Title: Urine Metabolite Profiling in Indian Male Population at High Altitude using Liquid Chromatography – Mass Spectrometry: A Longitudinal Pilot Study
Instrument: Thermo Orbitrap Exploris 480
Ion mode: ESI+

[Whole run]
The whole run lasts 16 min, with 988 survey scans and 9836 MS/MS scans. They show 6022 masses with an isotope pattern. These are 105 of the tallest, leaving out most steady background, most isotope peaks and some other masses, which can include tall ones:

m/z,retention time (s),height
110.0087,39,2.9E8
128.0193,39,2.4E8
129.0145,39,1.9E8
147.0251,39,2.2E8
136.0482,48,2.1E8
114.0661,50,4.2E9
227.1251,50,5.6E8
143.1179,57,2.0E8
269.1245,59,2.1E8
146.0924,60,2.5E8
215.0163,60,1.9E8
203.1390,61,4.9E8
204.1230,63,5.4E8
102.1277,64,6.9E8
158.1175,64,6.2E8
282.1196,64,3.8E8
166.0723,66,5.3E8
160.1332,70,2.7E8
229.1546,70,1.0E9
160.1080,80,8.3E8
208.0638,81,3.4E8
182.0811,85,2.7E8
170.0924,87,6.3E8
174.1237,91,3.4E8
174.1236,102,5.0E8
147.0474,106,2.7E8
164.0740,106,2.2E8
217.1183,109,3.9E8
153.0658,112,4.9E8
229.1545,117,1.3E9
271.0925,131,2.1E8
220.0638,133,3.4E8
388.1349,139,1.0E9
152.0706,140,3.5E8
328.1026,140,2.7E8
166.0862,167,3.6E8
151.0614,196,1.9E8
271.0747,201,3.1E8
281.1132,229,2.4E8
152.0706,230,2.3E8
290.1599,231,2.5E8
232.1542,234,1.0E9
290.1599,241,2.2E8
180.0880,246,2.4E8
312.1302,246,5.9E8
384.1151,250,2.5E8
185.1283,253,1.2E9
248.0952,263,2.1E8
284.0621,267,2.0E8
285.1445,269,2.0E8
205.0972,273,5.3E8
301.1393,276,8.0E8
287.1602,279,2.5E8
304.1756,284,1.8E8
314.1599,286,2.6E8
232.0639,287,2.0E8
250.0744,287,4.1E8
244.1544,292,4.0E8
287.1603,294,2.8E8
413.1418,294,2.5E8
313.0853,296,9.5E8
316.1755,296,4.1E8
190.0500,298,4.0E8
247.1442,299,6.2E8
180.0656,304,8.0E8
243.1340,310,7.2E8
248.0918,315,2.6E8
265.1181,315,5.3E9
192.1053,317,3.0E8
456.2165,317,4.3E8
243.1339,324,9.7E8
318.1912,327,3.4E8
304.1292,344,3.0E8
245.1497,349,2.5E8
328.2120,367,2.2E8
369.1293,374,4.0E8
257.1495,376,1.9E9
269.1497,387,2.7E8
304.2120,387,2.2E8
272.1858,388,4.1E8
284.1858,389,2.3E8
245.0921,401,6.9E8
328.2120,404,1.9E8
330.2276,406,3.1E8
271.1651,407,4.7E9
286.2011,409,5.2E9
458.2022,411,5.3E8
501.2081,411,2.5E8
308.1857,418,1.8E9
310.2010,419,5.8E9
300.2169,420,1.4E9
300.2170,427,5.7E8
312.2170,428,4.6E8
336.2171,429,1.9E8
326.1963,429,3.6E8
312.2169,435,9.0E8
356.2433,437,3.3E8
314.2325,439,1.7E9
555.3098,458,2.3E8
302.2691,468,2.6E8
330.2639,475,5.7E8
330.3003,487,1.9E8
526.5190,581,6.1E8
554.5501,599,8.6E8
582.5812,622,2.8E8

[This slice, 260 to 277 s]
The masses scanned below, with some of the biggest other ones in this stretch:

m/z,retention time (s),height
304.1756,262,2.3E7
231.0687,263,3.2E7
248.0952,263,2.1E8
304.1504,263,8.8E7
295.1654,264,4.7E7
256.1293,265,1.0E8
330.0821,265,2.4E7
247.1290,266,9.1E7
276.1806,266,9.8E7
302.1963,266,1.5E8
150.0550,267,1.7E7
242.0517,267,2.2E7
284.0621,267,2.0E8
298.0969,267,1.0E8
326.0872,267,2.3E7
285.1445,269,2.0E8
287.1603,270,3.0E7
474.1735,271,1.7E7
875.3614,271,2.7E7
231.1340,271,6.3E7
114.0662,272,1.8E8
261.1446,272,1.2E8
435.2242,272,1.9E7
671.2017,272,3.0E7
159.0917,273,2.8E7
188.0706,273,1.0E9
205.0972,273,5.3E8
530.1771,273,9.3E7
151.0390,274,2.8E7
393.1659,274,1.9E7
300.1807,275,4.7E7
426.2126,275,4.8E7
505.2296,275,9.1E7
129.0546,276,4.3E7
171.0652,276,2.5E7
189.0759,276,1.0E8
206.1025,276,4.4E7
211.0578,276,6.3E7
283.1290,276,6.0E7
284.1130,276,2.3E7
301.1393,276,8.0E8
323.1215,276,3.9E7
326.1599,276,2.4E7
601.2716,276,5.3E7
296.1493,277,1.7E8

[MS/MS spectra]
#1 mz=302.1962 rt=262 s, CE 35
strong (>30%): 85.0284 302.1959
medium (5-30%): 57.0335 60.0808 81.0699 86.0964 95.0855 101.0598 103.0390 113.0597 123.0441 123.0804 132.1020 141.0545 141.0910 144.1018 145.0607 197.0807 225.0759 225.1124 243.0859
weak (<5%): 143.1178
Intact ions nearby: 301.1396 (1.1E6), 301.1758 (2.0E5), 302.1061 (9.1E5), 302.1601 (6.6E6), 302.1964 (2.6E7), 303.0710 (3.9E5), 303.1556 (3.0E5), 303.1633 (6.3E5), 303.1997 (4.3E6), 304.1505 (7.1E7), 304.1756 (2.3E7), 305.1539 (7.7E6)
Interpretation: [M+H]+ of CAR 8:1;O, C15H27NO5 (rule-based lipid annotation). The places of the oxygens and of any double bond are not determined.
Assigned peaks: 302.1959 C15H28NO5+ precursor | 225.1124 C12H17O4+ | 144.1018 C7H14NO2+ (loss of C8H14O3) | 141.0910 C8H13O2+ (loss of C7H15NO3) | 141.0545 C7H9O3+ (loss of C8H19NO2) | 132.1020 C6H14NO2+ (loss of C9H14O3) | 123.0804 C8H11O+ (loss of C7H17NO4) | 123.0441 C7H7O2+ | 113.0597 C6H9O2+ (loss of C9H19NO3) | 103.0390 C4H7O3+ (loss of C11H21NO2) | 101.0598 C5H9O2+ | 95.0855 C7H11+ | 86.0964 C5H12N+ | 85.0284 C4H5O2+ | 81.0699 C6H9+ | 60.0808 C3H10N+ | 57.0335 C3H5O+

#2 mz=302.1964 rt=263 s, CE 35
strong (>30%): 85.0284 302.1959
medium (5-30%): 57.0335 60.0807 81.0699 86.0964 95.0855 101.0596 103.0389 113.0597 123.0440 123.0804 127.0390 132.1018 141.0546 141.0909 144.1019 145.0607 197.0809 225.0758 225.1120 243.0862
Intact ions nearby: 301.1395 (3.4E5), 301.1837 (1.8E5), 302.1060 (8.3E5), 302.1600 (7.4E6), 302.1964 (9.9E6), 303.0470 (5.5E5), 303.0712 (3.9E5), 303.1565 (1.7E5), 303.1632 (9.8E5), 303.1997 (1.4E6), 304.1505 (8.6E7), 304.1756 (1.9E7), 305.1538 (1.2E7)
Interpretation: CAR 8:1;O, C15H27NO5, [M+H]+; acylcarnitine by its class-specific fragments.
Assigned peaks: 302.1959 C15H28NO5+ precursor | 225.1120 C12H17O4+ | 144.1019 C7H14NO2+ (loss of C8H14O3) | 141.0909 C8H13O2+ (loss of C7H15NO3) | 141.0546 C7H9O3+ (loss of C8H19NO2) | 132.1018 C6H14NO2+ (loss of C9H14O3) | 127.0390 C6H7O3+ (loss of C9H21NO2) | 123.0804 C8H11O+ (loss of C7H17NO4) | 123.0440 C7H7O2+ | 113.0597 C6H9O2+ (loss of C9H19NO3) | 103.0389 C4H7O3+ (loss of C11H21NO2) | 101.0596 C5H9O2+ | 95.0855 C7H11+ | 86.0964 C5H12N+ | 85.0284 C4H5O2+ | 81.0699 C6H9+ | 60.0807 C3H10N+ | 57.0335 C3H5O+

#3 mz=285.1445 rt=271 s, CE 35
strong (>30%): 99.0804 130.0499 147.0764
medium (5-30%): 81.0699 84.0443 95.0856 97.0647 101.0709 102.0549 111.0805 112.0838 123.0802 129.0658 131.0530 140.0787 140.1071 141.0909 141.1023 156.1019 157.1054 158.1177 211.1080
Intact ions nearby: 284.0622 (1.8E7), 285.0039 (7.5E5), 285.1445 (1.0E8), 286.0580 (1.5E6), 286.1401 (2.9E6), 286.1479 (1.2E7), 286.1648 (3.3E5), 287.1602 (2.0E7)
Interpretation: Ion formula probably C13H21N2O5+.
Assigned peaks: 211.1080 C10H15N2O3+ (loss of C3H6O2) | 158.1177 C8H16NO2+ (loss of C5H5NO3) | 156.1019 C8H14NO2+ (loss of C5H7NO3) | 147.0764 C5H11N2O3+ (loss of C8H10O2) | 141.1023 C7H13N2O+ (loss of C6H8O4) | 141.0909 C8H13O2+ (loss of C5H8N2O3) | 140.1071 C8H14NO+ (loss of C5H7NO4) | 130.0499 C5H8NO3+ (loss of C8H13NO2) | 129.0658 C5H9N2O2+ (loss of C8H12O3) | 123.0802 C8H11O+ (loss of C5H10N2O4) | 111.0805 C7H11O+ (loss of C6H10N2O4) | 102.0549 C4H8NO2+ (loss of C9H13NO3) | 101.0709 C4H9N2O+ (loss of C9H12O4) | 99.0804 C6H11O+ (loss of C7H10N2O4) | 97.0647 C6H9O+ (loss of C7H12N2O4) | 95.0856 C7H11+ (loss of C6H10N2O5) | 84.0443 C4H6NO+ | 81.0699 C6H9+

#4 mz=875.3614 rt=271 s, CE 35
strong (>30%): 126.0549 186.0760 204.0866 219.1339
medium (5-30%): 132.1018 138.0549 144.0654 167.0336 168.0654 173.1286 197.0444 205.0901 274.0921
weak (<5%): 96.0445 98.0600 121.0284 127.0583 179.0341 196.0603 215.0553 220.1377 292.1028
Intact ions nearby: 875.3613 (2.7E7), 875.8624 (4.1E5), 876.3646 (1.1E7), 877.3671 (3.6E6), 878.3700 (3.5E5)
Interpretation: Ion formula probably C34H59N4O22+.
Assigned peaks: 292.1028 C11H18NO8+ | 274.0921 C11H16NO7+ | 219.1339 C9H19N2O4+ | 204.0866 C8H14NO5+ | 197.0444 C9H9O5+ | 186.0760 C8H12NO4+ | 179.0341 C9H7O4+ | 173.1286 C8H17N2O2+ | 168.0654 C8H10NO3+ | 167.0336 C8H7O4+ | 144.0654 C6H10NO3+ | 138.0549 C7H8NO2+ | 132.1018 C6H14NO2+ | 126.0549 C6H8NO2+ | 121.0284 C7H5O2+

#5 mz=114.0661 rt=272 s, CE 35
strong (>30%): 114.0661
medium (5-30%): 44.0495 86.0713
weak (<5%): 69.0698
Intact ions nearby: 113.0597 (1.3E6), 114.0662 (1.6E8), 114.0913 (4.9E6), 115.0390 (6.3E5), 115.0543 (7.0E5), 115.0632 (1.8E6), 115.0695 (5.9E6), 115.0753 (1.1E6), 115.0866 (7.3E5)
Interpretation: C4H8N3O+; most likely C4H7N3O as [M+H]+. No structure assigned.
Assigned peaks: 114.0661 C4H8N3O+ precursor | 86.0713 C3H8N3+ (loss of CO) | 44.0495 C2H6N+ (loss of C2H2N2O)
Chance of each structure for C4H7N3O [M+H]+: Creatinine, CN1CC(=O)NC1=N, p=0.36 | other, p=0.64

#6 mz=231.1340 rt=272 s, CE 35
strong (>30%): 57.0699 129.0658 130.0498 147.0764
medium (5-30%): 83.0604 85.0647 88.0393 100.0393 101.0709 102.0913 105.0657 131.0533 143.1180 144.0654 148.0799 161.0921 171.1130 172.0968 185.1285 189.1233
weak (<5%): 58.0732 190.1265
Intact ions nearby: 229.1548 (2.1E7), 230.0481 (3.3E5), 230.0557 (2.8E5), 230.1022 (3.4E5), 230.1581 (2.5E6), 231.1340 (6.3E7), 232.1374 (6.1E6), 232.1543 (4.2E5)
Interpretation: Tentatively valerylglutamine, CCCCC(=O)NC(CCC(N)=O)C(=O)O or a related isomer (C10H18N2O4, [M+H]+). Class: Carboxylic acids and derivatives.
Assigned peaks: 189.1233 C8H17N2O3+ (loss of C2H2O) | 185.1285 C9H17N2O2+ (loss of CH2O2) | 172.0968 C8H14NO3+ (loss of C2H5NO) | 171.1130 C8H15N2O2+ (loss of C2H4O2) | 161.0921 C6H13N2O3+ (loss of C4H6O) | 147.0764 C5H11N2O3+ (loss of C5H8O) | 144.0654 C6H10NO3+ (loss of C4H9NO) | 143.1180 C7H15N2O+ (loss of C3H4O3) | 130.0498 C5H8NO3+ (loss of C5H11NO) | 129.0658 C5H9N2O2+ (loss of C5H10O2) | 105.0657 C3H9N2O2+ (loss of C7H10O2) | 102.0913 C5H12NO+ (loss of C5H7NO3) | 101.0709 C4H9N2O+ (loss of C6H10O3) | 100.0393 C4H6NO2+ (loss of C6H13NO2) | 88.0393 C3H6NO2+ (loss of C7H13NO2) | 85.0647 C5H9O+ (loss of C5H10N2O3) | 83.0604 C4H7N2+ (loss of C6H12O4) | 57.0699 C4H9+ (loss of C6H10N2O4)

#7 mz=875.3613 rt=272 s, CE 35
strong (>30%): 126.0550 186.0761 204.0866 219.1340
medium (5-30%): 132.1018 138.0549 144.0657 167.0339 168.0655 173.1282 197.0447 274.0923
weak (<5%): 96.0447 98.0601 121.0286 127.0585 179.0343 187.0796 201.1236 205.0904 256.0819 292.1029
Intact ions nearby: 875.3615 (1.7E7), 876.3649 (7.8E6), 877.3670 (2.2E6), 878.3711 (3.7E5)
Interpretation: Ion formula probably C34H59N4O22+.
Assigned peaks: 274.0923 C11H16NO7+ | 256.0819 C11H14NO6+ | 219.1340 C9H19N2O4+ | 204.0866 C8H14NO5+ | 201.1236 C9H17N2O3+ | 197.0447 C9H9O5+ | 186.0761 C8H12NO4+ | 173.1282 C8H17N2O2+ | 168.0655 C8H10NO3+ | 167.0339 C8H7O4+ | 144.0657 C6H10NO3+ | 138.0549 C7H8NO2+ | 132.1018 C6H14NO2+ | 126.0550 C6H8NO2+ | 121.0286 C7H5O2+ | 98.0601 C5H8NO+

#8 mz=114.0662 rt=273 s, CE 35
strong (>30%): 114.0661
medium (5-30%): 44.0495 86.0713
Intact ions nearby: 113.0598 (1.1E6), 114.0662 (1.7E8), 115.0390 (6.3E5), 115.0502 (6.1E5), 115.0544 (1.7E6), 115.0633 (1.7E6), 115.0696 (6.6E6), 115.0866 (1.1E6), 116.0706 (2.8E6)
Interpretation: Likely Creatinine, CN1CC(=O)NC1=N (C4H7N3O, [M+H]+).
Assigned peaks: 114.0661 C4H8N3O+ precursor | 86.0713 C3H8N3+ (loss of CO) | 44.0495 C2H6N+ (loss of C2H2N2O)
Chance of each structure for C4H7N3O [M+H]+: Creatinine, CN1CC(=O)NC1=N, p=0.85 | other, p=0.15

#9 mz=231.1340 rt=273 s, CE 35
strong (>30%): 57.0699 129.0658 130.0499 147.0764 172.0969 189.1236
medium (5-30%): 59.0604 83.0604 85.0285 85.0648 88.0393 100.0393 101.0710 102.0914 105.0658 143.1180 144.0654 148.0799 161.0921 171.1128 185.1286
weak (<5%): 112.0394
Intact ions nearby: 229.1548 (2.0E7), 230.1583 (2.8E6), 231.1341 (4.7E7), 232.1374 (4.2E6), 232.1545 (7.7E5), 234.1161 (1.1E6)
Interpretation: Tentatively valerylglutamine, CCCCC(=O)NC(CCC(N)=O)C(=O)O or a related isomer (C10H18N2O4, [M+H]+). Class: Carboxylic acids and derivatives.
Assigned peaks: 189.1236 C8H17N2O3+ (loss of C2H2O) | 185.1286 C9H17N2O2+ (loss of CH2O2) | 172.0969 C8H14NO3+ (loss of C2H5NO) | 171.1128 C8H15N2O2+ (loss of C2H4O2) | 161.0921 C6H13N2O3+ (loss of C4H6O) | 147.0764 C5H11N2O3+ (loss of C5H8O) | 144.0654 C6H10NO3+ (loss of C4H9NO) | 143.1180 C7H15N2O+ (loss of C3H4O3) | 130.0499 C5H8NO3+ (loss of C5H11NO) | 129.0658 C5H9N2O2+ (loss of C5H10O2) | 112.0394 C5H6NO2+ (loss of C5H13NO2) | 105.0658 C3H9N2O2+ (loss of C7H10O2) | 102.0914 C5H12NO+ (loss of C5H7NO3) | 101.0710 C4H9N2O+ (loss of C6H10O3) | 100.0393 C4H6NO2+ (loss of C6H13NO2) | 88.0393 C3H6NO2+ (loss of C7H13NO2) | 85.0648 C5H9O+ (loss of C5H10N2O3) | 85.0285 C4H5O2+ (loss of C6H14N2O2) | 83.0604 C4H7N2+ (loss of C6H12O4) | 59.0604 C2H7N2+ (loss of C8H12O4) | 57.0699 C4H9+ (loss of C6H10N2O4)

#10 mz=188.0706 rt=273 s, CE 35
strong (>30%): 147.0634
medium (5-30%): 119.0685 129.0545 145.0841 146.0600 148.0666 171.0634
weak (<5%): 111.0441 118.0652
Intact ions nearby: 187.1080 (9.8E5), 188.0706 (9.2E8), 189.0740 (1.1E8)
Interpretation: Ion formula C11H10NO2+; adduct and structure open. Possibly formed in the source. Much of the strong signal is not assigned to this ion.

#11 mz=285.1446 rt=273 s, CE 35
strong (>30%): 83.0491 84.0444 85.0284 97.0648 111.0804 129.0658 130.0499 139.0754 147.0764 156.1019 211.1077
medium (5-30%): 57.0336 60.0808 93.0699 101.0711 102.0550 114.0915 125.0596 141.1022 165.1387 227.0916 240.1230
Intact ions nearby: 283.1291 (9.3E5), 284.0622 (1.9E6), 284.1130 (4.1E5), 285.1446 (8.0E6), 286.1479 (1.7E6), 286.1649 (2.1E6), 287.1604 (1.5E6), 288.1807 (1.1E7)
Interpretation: C13H21N2O5+; most likely C13H20N2O5 as [M+H]+. No structure assigned. Class: Carboxylic acids and derivatives.
Assigned peaks: 240.1230 C12H18NO4+ (loss of CH3NO) | 227.0916 C11H15O5+ (loss of C2H6N2) | 211.1077 C10H15N2O3+ (loss of C3H6O2) | 165.1387 C10H17N2+ (loss of C3H4O5) | 156.1019 C8H14NO2+ (loss of C5H7NO3) | 147.0764 C5H11N2O3+ (loss of C8H10O2) | 141.1022 C7H13N2O+ (loss of C6H8O4) | 139.0754 C8H11O2+ (loss of C5H10N2O3) | 130.0499 C5H8NO3+ (loss of C8H13NO2) | 129.0658 C5H9N2O2+ (loss of C8H12O3) | 125.0596 C7H9O2+ (loss of C6H12N2O3) | 114.0915 C6H12NO+ (loss of C7H9NO4) | 111.0804 C7H11O+ (loss of C6H10N2O4) | 102.0550 C4H8NO2+ (loss of C9H13NO3) | 101.0711 C4H9N2O+ (loss of C9H12O4) | 97.0648 C6H9O+ (loss of C7H12N2O4) | 93.0699 C7H9+ (loss of C6H12N2O5) | 85.0284 C4H5O2+ | 84.0444 C4H6NO+ | 83.0491 C5H7O+ | 60.0808 C3H10N+ | 57.0336 C3H5O+

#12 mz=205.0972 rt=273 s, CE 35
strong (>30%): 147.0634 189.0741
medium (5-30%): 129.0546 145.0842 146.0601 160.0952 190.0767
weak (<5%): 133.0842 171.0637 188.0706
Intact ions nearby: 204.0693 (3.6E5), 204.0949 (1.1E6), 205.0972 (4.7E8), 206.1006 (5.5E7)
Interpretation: Ion formula C11H13N2O2+; adduct and structure open. Much of the strong signal is not assigned to this ion.

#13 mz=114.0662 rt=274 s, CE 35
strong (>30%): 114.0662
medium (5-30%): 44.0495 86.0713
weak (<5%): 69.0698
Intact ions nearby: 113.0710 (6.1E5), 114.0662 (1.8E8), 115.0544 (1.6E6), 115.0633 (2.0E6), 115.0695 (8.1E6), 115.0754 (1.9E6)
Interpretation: C4H8N3O+; most likely C4H7N3O as [M+H]+. No structure assigned.
Assigned peaks: 114.0662 C4H8N3O+ precursor | 86.0713 C3H8N3+ (loss of CO) | 44.0495 C2H6N+ (loss of C2H2N2O)
Chance of each structure for C4H7N3O [M+H]+: Creatinine, CN1CC(=O)NC1=N, p=0.33 | other, p=0.67

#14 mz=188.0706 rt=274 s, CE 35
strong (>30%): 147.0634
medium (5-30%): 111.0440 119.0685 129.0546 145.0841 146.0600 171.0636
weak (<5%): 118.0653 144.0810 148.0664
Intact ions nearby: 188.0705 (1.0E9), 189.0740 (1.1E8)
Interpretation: Ion formula C11H10NO2+; adduct and structure open. Possibly formed in the source. Much of the strong signal is not assigned to this ion.

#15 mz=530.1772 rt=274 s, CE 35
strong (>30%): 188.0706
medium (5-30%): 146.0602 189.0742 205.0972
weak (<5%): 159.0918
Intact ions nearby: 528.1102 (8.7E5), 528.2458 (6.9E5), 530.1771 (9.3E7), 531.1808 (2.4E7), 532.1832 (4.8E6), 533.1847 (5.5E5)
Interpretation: Candidate ion formulas, none certain: C25H28N3O10+, score 0.67. If right, neutral C25H27N3O10, [M+H]+. If C25H28N3O10+: peaks explained: 205.0972 C11H13N2O2+, 188.0706 C11H10NO2+, 146.0602 C9H8NO+. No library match.

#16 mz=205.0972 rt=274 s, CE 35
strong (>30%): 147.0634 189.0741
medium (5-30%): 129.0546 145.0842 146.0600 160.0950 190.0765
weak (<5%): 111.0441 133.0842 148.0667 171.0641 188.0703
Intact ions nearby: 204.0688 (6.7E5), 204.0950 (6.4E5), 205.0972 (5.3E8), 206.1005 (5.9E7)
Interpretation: Ion formula C11H13N2O2+; adduct and structure open. Much of the strong signal is not assigned to this ion.

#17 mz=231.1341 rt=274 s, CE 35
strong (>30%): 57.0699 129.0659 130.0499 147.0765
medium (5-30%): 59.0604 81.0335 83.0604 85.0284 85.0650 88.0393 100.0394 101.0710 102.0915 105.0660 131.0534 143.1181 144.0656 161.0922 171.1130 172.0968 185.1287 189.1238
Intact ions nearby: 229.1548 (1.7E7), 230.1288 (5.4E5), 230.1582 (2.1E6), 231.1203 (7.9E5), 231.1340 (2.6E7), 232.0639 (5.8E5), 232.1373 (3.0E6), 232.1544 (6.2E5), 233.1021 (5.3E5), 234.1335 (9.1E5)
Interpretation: Tentatively valerylglutamine, CCCCC(=O)NC(CCC(N)=O)C(=O)O or a related isomer (C10H18N2O4, [M+H]+). Class: Carboxylic acids and derivatives.
Assigned peaks: 189.1238 C8H17N2O3+ (loss of C2H2O) | 185.1287 C9H17N2O2+ (loss of CH2O2) | 172.0968 C8H14NO3+ (loss of C2H5NO) | 171.1130 C8H15N2O2+ (loss of C2H4O2) | 161.0922 C6H13N2O3+ (loss of C4H6O) | 147.0765 C5H11N2O3+ (loss of C5H8O) | 144.0656 C6H10NO3+ (loss of C4H9NO) | 143.1181 C7H15N2O+ (loss of C3H4O3) | 130.0499 C5H8NO3+ (loss of C5H11NO) | 129.0659 C5H9N2O2+ (loss of C5H10O2) | 105.0660 C3H9N2O2+ (loss of C7H10O2) | 102.0915 C5H12NO+ (loss of C5H7NO3) | 101.0710 C4H9N2O+ (loss of C6H10O3) | 100.0394 C4H6NO2+ (loss of C6H13NO2) | 88.0393 C3H6NO2+ (loss of C7H13NO2) | 85.0650 C5H9O+ (loss of C5H10N2O3) | 85.0284 C4H5O2+ (loss of C6H14N2O2) | 83.0604 C4H7N2+ (loss of C6H12O4) | 81.0335 C5H5O+ (loss of C5H14N2O3) | 59.0604 C2H7N2+ (loss of C8H12O4) | 57.0699 C4H9+ (loss of C6H10N2O4)

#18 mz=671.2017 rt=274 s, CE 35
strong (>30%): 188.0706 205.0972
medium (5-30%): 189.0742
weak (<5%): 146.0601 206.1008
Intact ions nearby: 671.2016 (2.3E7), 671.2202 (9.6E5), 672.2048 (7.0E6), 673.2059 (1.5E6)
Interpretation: Candidate ion formulas, none certain: C31H35N4O11S+, score 0.20. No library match.

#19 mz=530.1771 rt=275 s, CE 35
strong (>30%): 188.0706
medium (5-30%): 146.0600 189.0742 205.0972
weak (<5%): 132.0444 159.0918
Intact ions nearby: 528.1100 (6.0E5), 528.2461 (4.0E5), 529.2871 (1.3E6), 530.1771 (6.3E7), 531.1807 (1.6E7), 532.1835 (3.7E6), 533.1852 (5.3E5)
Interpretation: Candidate ion formulas, none certain: C25H28N3O10+, score 0.65. If right, neutral C25H27N3O10, [M+H]+. If C25H28N3O10+: peaks explained: 205.0972 C11H13N2O2+, 188.0706 C11H10NO2+, 146.0600 C9H8NO+. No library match.

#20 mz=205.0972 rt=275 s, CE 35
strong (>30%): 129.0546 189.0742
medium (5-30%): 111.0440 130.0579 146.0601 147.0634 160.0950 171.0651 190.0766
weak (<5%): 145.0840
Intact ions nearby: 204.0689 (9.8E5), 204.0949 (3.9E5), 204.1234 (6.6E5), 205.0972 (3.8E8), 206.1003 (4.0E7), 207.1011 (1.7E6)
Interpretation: Ion formula probably C11H13N2O2+. Much of the strong signal is not assigned to this ion.

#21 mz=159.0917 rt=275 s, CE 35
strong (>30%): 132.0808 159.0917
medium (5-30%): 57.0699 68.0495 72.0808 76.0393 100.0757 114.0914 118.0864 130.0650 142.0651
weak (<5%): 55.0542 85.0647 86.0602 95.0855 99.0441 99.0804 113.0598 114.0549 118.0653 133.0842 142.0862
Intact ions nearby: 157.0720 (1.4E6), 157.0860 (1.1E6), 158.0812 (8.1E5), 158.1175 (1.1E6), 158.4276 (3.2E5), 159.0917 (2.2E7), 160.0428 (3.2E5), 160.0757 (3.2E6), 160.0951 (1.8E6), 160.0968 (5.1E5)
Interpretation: C10H11N2+; most likely C10H10N2 as [M+H]+. No structure assigned.
Assigned peaks: 159.0917 C10H11N2+ precursor | 142.0651 C10H8N+ (loss of NH3) | 132.0808 C9H10N+ (loss of HCN) | 130.0650 C9H8N+ (loss of CH3N) | 118.0653 C8H8N+ (loss of C2H3N) | 68.0495 C4H6N+ (loss of C6H5N) | 55.0542 C4H7+ (loss of C6H4N2)

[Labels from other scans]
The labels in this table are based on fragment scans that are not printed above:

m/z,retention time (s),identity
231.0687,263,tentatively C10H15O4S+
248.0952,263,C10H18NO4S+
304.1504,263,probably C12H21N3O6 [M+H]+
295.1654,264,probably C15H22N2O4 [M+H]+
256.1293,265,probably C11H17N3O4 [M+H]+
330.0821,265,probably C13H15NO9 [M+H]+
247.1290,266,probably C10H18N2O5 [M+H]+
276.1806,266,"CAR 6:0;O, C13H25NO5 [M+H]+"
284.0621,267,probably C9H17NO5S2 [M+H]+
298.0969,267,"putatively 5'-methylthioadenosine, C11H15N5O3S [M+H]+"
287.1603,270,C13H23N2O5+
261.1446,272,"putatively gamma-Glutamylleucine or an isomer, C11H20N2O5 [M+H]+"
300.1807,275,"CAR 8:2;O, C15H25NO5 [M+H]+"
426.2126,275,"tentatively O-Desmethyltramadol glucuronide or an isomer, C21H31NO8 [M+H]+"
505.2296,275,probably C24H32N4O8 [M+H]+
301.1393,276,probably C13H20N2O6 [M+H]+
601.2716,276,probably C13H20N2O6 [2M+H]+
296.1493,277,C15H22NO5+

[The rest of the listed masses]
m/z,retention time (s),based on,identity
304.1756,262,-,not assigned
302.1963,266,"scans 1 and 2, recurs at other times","CAR 8:1;O, C15H27NO5 [M+H]+ (perhaps background, or a peak's tail)"
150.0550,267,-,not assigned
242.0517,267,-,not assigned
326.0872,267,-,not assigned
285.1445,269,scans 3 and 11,probably C13H20N2O5 [M+H]+
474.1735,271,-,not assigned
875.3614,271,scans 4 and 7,tentatively C34H59N4O22+
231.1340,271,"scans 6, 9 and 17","tentatively valerylglutamine or an isomer, C10H18N2O4 [M+H]+"
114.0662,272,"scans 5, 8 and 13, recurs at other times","likely Creatinine, C4H7N3O [M+H]+ (perhaps background, or a peak's tail)"
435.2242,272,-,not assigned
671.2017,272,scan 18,not assigned
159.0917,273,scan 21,probably C10H10N2 [M+H]+
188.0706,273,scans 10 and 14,probably C11H10NO2+ (the spectrum may be mixed)
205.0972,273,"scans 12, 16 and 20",probably C11H13N2O2+ (the spectrum may be mixed)
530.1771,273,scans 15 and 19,not assigned
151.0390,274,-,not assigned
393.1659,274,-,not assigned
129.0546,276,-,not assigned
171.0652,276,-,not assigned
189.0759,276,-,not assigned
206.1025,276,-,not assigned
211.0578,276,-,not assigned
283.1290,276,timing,probably [M+H-H2O]+ of the molecule that gives 301.1393 (C13H20N2O6)
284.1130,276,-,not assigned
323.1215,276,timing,probably [M+Na]+ of the molecule that gives 301.1393 (C13H20N2O6)
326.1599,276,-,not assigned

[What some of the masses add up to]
- At 276 s, 3 masses probably come from one molecule, C13H20N2O6: 301.1393 [M+H]+, 323.1215 [M+Na]+ and 283.1290 [M+H-H2O]+.